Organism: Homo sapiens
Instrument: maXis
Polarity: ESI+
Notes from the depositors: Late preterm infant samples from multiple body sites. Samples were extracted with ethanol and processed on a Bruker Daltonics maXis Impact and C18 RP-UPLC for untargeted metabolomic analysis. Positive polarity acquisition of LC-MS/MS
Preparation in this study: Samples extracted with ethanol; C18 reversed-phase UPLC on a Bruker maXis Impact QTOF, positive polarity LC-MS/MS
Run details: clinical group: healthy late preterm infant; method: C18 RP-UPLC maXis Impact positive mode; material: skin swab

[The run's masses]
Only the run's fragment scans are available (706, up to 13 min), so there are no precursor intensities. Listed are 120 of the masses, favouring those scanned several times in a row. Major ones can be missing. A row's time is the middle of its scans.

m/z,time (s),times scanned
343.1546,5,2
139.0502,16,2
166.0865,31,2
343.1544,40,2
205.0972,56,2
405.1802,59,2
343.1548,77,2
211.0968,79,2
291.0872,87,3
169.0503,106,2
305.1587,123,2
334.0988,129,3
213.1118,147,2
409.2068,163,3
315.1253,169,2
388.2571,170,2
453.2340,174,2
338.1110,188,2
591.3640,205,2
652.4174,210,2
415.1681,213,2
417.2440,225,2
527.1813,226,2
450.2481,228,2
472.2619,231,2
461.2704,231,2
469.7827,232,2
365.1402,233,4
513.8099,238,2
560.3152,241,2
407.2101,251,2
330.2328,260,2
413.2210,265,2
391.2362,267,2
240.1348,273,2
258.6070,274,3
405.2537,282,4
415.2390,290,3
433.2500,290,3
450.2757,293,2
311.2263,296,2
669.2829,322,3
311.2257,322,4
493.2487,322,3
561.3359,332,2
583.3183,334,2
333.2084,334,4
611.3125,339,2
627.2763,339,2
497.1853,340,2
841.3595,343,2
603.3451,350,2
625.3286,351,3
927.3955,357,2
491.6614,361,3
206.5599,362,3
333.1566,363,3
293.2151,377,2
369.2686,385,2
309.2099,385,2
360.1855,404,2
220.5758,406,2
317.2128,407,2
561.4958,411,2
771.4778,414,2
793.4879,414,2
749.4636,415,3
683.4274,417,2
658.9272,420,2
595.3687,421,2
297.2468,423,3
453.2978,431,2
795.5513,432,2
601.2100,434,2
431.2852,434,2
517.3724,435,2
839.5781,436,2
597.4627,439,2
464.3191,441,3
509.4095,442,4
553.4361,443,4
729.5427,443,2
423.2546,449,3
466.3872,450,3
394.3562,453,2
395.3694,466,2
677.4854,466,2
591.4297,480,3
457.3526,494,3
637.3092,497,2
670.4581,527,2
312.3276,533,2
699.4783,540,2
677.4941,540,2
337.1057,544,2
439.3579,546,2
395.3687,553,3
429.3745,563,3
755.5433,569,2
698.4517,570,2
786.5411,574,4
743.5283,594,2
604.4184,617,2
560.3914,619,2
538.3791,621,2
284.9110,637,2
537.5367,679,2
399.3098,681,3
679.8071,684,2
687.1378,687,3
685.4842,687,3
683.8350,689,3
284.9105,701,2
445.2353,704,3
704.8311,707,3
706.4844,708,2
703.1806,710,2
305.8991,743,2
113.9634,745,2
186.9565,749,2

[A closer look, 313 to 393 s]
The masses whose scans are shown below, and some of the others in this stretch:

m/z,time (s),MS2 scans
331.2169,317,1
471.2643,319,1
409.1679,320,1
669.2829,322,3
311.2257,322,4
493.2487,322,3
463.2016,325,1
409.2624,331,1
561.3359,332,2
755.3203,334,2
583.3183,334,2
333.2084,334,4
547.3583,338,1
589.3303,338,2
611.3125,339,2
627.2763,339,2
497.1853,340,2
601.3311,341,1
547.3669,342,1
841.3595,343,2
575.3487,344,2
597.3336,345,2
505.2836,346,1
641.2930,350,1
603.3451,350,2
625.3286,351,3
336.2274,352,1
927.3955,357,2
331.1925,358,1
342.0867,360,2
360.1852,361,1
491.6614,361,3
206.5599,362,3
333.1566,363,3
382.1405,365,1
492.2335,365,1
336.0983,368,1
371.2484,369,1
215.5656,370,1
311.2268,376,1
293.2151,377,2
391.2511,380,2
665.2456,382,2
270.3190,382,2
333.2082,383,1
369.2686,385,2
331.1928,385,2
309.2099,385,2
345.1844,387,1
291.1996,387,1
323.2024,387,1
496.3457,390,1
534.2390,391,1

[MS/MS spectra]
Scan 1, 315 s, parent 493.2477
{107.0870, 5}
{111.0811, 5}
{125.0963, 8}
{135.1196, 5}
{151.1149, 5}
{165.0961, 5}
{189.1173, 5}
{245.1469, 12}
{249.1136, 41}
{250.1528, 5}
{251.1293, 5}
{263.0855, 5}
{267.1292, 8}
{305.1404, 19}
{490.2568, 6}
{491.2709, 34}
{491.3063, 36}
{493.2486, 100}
By mass alone: 107.0870 C8H11+.

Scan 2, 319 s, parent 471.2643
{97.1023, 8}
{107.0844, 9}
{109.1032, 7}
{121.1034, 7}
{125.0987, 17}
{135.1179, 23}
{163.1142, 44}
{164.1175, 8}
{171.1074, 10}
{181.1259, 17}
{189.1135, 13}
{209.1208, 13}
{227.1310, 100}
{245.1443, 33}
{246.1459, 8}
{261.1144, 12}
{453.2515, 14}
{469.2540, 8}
Ion formula probably C24H39O9+. A better scan would help confirm this. Much of the strong signal is not assigned to this ion.

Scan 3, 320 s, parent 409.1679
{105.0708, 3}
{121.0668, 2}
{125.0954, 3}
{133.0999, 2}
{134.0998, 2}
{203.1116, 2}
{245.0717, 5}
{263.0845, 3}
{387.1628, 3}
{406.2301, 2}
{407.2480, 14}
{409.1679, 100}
Ion formula probably C22H26NaO6+. A better scan would help confirm this.

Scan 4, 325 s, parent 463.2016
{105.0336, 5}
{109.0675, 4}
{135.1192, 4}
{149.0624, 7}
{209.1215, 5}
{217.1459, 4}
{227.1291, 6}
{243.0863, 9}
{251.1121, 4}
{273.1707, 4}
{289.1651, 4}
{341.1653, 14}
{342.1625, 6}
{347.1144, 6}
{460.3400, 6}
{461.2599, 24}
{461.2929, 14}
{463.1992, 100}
Ion formula probably C25H27N4O5+. This ion alone may not settle the call.

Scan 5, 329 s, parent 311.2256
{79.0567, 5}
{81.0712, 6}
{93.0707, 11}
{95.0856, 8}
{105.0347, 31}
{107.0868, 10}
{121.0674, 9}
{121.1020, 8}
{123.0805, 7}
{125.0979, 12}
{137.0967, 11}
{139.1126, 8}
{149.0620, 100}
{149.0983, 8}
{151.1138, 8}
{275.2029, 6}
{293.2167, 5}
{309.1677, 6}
Ion formula probably C18H31O4+. Much of the strong signal is not assigned to this ion.

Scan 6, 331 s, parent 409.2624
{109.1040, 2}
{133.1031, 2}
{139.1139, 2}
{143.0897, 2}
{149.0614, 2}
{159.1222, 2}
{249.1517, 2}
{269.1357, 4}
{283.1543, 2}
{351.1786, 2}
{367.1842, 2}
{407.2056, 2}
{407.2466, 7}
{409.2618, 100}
Ion formula probably C23H37O6+. A better scan would help confirm this.

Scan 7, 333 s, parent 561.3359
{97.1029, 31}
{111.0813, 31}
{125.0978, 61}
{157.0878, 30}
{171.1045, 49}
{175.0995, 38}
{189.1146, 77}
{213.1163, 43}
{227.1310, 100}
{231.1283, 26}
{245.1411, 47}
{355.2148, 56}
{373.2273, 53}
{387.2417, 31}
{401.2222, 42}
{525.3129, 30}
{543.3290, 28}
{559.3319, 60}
Ion formula C28H49O11+; adduct and structure open. Estimated probability 0.96.
Annotated peaks:
- 525.3129 = C28H45O9+ (2 H2O lost)
- 401.2222 = C20H33O8+ (C8H16O3 lost)
- 387.2417 = C20H35O7+ (C8H14O4 lost)
- 355.2148 = C19H31O6+
- 245.1411 = C12H21O5+
- 189.1146 = C9H17O4+
- 157.0878 = C8H13O3+
- 125.0978 = C8H13O+
- 111.0813 = C7H11O+
- 97.1029 = C7H13+

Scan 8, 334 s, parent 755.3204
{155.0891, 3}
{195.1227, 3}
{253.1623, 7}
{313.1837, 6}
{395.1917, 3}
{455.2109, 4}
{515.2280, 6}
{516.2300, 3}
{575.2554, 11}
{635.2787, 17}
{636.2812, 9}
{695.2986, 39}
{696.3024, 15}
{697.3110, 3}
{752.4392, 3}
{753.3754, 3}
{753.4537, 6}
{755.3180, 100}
Losses from the precursor: C2H4O2 to 695.2986, C6H12O6 to 575.2554.

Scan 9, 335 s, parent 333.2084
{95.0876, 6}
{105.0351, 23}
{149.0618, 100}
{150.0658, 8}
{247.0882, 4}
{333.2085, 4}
Ion formula probably C20H29O4+. A better scan would help confirm this. Estimated probability 0.82.
Annotated peaks:
- 333.2085 = C20H29O4+ precursor
- 149.0618 = C9H9O2+ (C11H20O2 lost)
- 105.0351 = C7H5O+
- 95.0876 = C7H11+

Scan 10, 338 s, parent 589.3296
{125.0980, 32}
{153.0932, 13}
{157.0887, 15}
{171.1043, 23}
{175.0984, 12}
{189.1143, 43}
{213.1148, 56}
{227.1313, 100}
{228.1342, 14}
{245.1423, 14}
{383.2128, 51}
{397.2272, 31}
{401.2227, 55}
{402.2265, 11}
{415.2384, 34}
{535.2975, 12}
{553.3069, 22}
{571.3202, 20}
Ion formula probably C29H49O12+. This ion alone may not settle the call.

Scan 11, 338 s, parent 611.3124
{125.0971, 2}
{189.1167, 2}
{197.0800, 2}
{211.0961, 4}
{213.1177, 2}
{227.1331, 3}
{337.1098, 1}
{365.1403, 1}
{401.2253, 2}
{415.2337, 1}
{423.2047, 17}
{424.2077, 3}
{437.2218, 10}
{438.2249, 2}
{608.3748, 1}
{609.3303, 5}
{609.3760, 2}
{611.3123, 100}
Ion formula probably C29H48NaO12+.
Annotated peaks:
- 437.2218 = C23H33O8+
- 365.1403 = C13H26NaO10+
- 125.0971 = C8H13O+

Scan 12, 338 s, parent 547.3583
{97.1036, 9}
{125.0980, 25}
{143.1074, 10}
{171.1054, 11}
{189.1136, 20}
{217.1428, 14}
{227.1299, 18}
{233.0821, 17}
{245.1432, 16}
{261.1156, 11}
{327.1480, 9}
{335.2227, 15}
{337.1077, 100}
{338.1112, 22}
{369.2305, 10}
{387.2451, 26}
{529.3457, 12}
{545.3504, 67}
Losses from the precursor: H2O to 529.3457. By mass alone: 125.0980 C8H13O+.

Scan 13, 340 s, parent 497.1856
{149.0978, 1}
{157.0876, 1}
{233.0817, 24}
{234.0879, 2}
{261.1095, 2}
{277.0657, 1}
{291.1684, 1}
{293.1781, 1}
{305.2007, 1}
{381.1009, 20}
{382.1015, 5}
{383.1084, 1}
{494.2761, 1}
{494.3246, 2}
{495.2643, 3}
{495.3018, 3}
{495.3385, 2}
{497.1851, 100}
C25H30NaO9+; most likely C25H30O9 as [M+Na]+. No structure assigned.

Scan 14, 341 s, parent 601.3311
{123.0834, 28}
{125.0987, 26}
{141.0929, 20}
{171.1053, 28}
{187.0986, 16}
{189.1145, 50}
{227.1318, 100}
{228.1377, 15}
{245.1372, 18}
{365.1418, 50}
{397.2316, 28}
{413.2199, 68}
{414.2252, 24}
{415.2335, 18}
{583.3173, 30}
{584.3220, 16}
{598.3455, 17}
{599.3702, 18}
Losses from the precursor: H2O to 583.3173. By mass alone: 141.0929 C8H13O2+.

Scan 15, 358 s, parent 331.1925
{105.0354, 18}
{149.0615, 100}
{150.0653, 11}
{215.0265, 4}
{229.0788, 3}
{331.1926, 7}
Ion formula probably C18H28NaO4+. A better scan would help confirm this. Estimated probability 0.58.
Candidates for C18H28O4 [M+Na]+, with the chance of each:
- 2-(2-heptoxyethoxy)ethyl benzoate, CCCCCCCOCCOCCOC(=O)c1ccccc1 (31%)
- other (69%)
Annotated peaks:
- 149.0615 = C9H9O2+ (C9H19NaO2 lost)
- 105.0354 = C7H5O+

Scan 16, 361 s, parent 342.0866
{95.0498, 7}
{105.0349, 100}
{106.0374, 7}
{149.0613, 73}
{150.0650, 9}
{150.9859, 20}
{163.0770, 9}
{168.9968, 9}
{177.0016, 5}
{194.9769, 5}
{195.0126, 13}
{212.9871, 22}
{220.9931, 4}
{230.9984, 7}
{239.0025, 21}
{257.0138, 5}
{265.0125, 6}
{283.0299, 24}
No annotation.

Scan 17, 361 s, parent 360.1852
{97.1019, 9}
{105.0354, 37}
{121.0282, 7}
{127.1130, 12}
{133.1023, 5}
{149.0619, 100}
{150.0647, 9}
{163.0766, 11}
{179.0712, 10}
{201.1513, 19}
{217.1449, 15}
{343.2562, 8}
Ion formula probably C20H26NO5+. A better scan would help confirm this. Estimated probability 0.89.
Annotated peaks:
- 217.1449 = C11H21O4+ (C9H5NO lost)
- 179.0712 = C10H11O3+ (C10H15NO2 lost)
- 163.0766 = C10H11O2+ (C10H15NO3 lost)
- 149.0619 = C9H9O2+
- 133.1023 = C10H13+
- 127.1130 = C8H15O+
- 121.0282 = C7H5O2+
- 105.0354 = C7H5O+
- 97.1019 = C7H13+

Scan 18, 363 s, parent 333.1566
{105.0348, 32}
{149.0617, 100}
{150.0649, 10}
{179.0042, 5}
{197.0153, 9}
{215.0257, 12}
Tentative formulas, best first: C14H26N2O5P+ 0.11.

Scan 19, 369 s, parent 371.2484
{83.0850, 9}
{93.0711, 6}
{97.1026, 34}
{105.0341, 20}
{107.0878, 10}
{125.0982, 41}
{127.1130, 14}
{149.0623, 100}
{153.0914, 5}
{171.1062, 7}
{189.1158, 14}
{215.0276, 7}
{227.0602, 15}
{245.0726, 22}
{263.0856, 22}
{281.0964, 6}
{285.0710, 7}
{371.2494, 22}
By mass alone: 125.0982 C8H13O+, 97.1026 C7H13+, 93.0711 C7H9+, 83.0850 C6H11+.

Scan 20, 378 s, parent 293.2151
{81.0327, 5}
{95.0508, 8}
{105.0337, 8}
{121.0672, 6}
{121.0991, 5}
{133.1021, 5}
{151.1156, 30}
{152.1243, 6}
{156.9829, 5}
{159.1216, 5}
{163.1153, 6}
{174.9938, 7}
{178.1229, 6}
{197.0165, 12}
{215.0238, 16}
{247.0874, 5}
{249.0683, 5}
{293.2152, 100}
Ion formula probably C18H29O3+. A better scan would help confirm this.

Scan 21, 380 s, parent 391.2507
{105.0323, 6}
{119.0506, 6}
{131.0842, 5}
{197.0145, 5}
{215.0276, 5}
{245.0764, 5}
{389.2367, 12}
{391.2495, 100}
Ion formula probably C23H35O5+. A better scan would help confirm this.

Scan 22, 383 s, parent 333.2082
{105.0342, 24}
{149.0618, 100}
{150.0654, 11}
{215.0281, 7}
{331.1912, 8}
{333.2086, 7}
Ion formula probably C18H30NaO4+. This ion alone may not settle the call. Estimated probability 0.76.
Annotated peaks:
- 149.0618 = C9H9O2+
- 105.0342 = C7H5O+

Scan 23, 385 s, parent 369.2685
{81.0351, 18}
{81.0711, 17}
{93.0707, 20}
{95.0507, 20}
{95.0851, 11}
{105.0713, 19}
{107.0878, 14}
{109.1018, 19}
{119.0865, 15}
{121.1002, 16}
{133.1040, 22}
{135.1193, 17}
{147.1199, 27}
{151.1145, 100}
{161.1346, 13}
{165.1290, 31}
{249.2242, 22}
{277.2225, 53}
Ion formula C21H37O5+; adduct and structure open. Much of the strong signal is not assigned to this ion.

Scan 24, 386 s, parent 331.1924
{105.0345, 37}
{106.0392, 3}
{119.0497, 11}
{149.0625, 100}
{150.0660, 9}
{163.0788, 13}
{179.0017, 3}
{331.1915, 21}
Ion formula probably C18H28NaO4+. This ion alone may not settle the call. Much of the strong signal is not assigned to this ion.

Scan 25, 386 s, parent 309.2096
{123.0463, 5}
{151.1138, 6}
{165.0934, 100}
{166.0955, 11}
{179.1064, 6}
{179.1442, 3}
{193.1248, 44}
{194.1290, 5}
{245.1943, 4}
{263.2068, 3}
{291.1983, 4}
C18H29O4+; most likely C18H28O4 as [M+H]+. No structure assigned. Much of the strong signal is not assigned to this ion.

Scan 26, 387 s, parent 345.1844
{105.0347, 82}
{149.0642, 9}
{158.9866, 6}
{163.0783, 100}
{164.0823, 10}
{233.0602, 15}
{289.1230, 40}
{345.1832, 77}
Ion formula probably C15H31NaO5P+. A better scan would help confirm this.

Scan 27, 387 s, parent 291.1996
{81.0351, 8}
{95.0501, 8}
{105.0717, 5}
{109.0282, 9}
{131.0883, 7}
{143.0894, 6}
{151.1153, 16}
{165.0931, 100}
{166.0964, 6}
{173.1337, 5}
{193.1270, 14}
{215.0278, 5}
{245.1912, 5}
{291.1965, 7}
Elutes with scan 25, and together they fit one molecule, C18H28O4, as [M+H]+ there and [M+H-H2O]+ here. So this ion is probably C18H27O3+.
Annotated peaks:
- 291.1965 = C18H27O3+ precursor
- 245.1912 = C17H25O+ (CH2O2 lost)
- 173.1337 = C13H17+ (C5H10O3 lost)
- 165.0931 = C10H13O2+ (C8H14O lost)
- 109.0282 = C6H5O2+ (C12H22O lost)
- 105.0717 = C8H9+ (C10H18O3 lost)
- 95.0501 = C6H7O+ (C12H20O2 lost)
- 81.0351 = C5H5O+

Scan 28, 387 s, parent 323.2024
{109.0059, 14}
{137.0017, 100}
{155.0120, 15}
Likely butyl 3-dibutoxyphosphorylpropanoate, CCCCOC(=O)CCP(=O)(OCCCC)OCCCC (C15H31O5P, [M+H]+). Estimated probability 0.71.
Candidates for C15H31O5P [M+H]+, with the chance of each:
- butyl 3-dibutoxyphosphorylpropanoate, CCCCOC(=O)CCP(=O)(OCCCC)OCCCC (71%)
- other (29%)
Annotated peaks:
- 137.0017 = C3H6O4P+ (C12H26O lost)
- 109.0059 = C2H6O3P+

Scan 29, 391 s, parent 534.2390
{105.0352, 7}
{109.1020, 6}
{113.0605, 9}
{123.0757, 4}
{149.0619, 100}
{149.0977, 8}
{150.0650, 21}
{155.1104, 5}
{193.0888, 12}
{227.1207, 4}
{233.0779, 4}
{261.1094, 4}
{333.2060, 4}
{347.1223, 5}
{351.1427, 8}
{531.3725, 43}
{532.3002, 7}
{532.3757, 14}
C27H36NO10+; most likely C27H32O10 as [M+NH4]+. No structure assigned. Estimated probability 0.81. Likely class: Benzene and substituted derivatives. A better scan would help confirm this.
Candidates for C27H32O10 [M+NH4]+, with the chance of each:
- O=C(CCCC(=O)OCCOCCOC(=O)c1ccccc1)OCCOCCOC(=O)c1ccccc1 (in silico) (13%)
- CC(CC(=O)OCCOCCOC(=O)c1ccccc1)C(=O)OCCOCCOC(=O)c1ccccc1 (in silico) (3%)
- other (84%)
Annotated peaks:
- 351.1427 = C18H23O7+ (C9H13NO3 lost)
- 333.2060 = C20H29O4+
- 149.0977 = C10H13O+
- 149.0619 = C9H9O2+
- 113.0605 = C6H9O2+
- 109.1020 = C8H13+
- 105.0352 = C7H5O+

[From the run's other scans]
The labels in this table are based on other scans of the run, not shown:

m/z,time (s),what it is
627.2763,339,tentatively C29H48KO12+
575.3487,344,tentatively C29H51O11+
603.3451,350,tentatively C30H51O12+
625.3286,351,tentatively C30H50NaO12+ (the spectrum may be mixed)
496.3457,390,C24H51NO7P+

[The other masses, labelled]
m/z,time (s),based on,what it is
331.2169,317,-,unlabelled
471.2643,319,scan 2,tentatively C24H39O9+ (the spectrum may be mixed)
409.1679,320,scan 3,tentatively C22H26NaO6+
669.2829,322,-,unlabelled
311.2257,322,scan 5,tentatively C18H31O4+ (the spectrum may be mixed)
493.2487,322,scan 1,unlabelled
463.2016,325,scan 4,tentatively C25H27N4O5+
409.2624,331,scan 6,tentatively C23H37O6+
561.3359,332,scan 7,C28H49O11+
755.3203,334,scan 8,unlabelled
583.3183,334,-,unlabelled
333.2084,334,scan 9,tentatively C20H29O4+
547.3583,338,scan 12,unlabelled
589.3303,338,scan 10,tentatively C29H49O12+
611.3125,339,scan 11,tentatively C29H48NaO12+
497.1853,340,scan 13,probably C25H30O9 [M+Na]+
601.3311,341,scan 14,unlabelled
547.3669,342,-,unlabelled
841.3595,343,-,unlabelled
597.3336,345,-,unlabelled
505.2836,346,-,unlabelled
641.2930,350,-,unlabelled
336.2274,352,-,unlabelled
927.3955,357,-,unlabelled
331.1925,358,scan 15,tentatively C18H28NaO4+
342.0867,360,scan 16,unlabelled
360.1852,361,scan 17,tentatively C20H26NO5+
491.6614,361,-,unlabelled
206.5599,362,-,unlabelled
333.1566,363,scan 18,unlabelled
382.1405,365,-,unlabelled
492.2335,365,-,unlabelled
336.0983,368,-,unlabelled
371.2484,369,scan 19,unlabelled
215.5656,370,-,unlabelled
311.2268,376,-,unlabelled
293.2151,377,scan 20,tentatively C18H29O3+
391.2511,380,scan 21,tentatively C23H35O5+
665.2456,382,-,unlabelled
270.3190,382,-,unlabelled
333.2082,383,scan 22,tentatively C18H30NaO4+
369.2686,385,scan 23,probably C21H37O5+ (the spectrum may be mixed)
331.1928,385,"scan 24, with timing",probably [M+Na]+ of the molecule that gives 309.2099 (C18H28O4)
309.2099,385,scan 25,probably C18H28O4 [M+H]+ (the spectrum may be mixed)
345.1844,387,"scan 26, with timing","probably [M+Na]+ of the molecule that gives 323.2024 (likely butyl 3-dibutoxyphosphorylpropanoate), usually a lab contaminant"
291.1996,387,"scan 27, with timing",probably [M+H-H2O]+ of the molecule that gives 309.2099 (C18H28O4)
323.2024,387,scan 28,"likely butyl 3-dibutoxyphosphorylpropanoate, C15H31O5P [M+H]+, usually a lab contaminant"
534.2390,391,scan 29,probably C27H32O10 [M+NH4]+

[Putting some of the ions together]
- At 385 s, 3 masses probably come from one molecule, C18H28O4: 309.2099 [M+H]+, 331.1928 [M+Na]+ and 291.1996 [M+H-H2O]+.
- At 387 s, 2 masses probably come from one molecule, likely butyl 3-dibutoxyphosphorylpropanoate (C15H31O5P), usually a lab contaminant: 323.2024 [M+H]+ and 345.1844 [M+Na]+.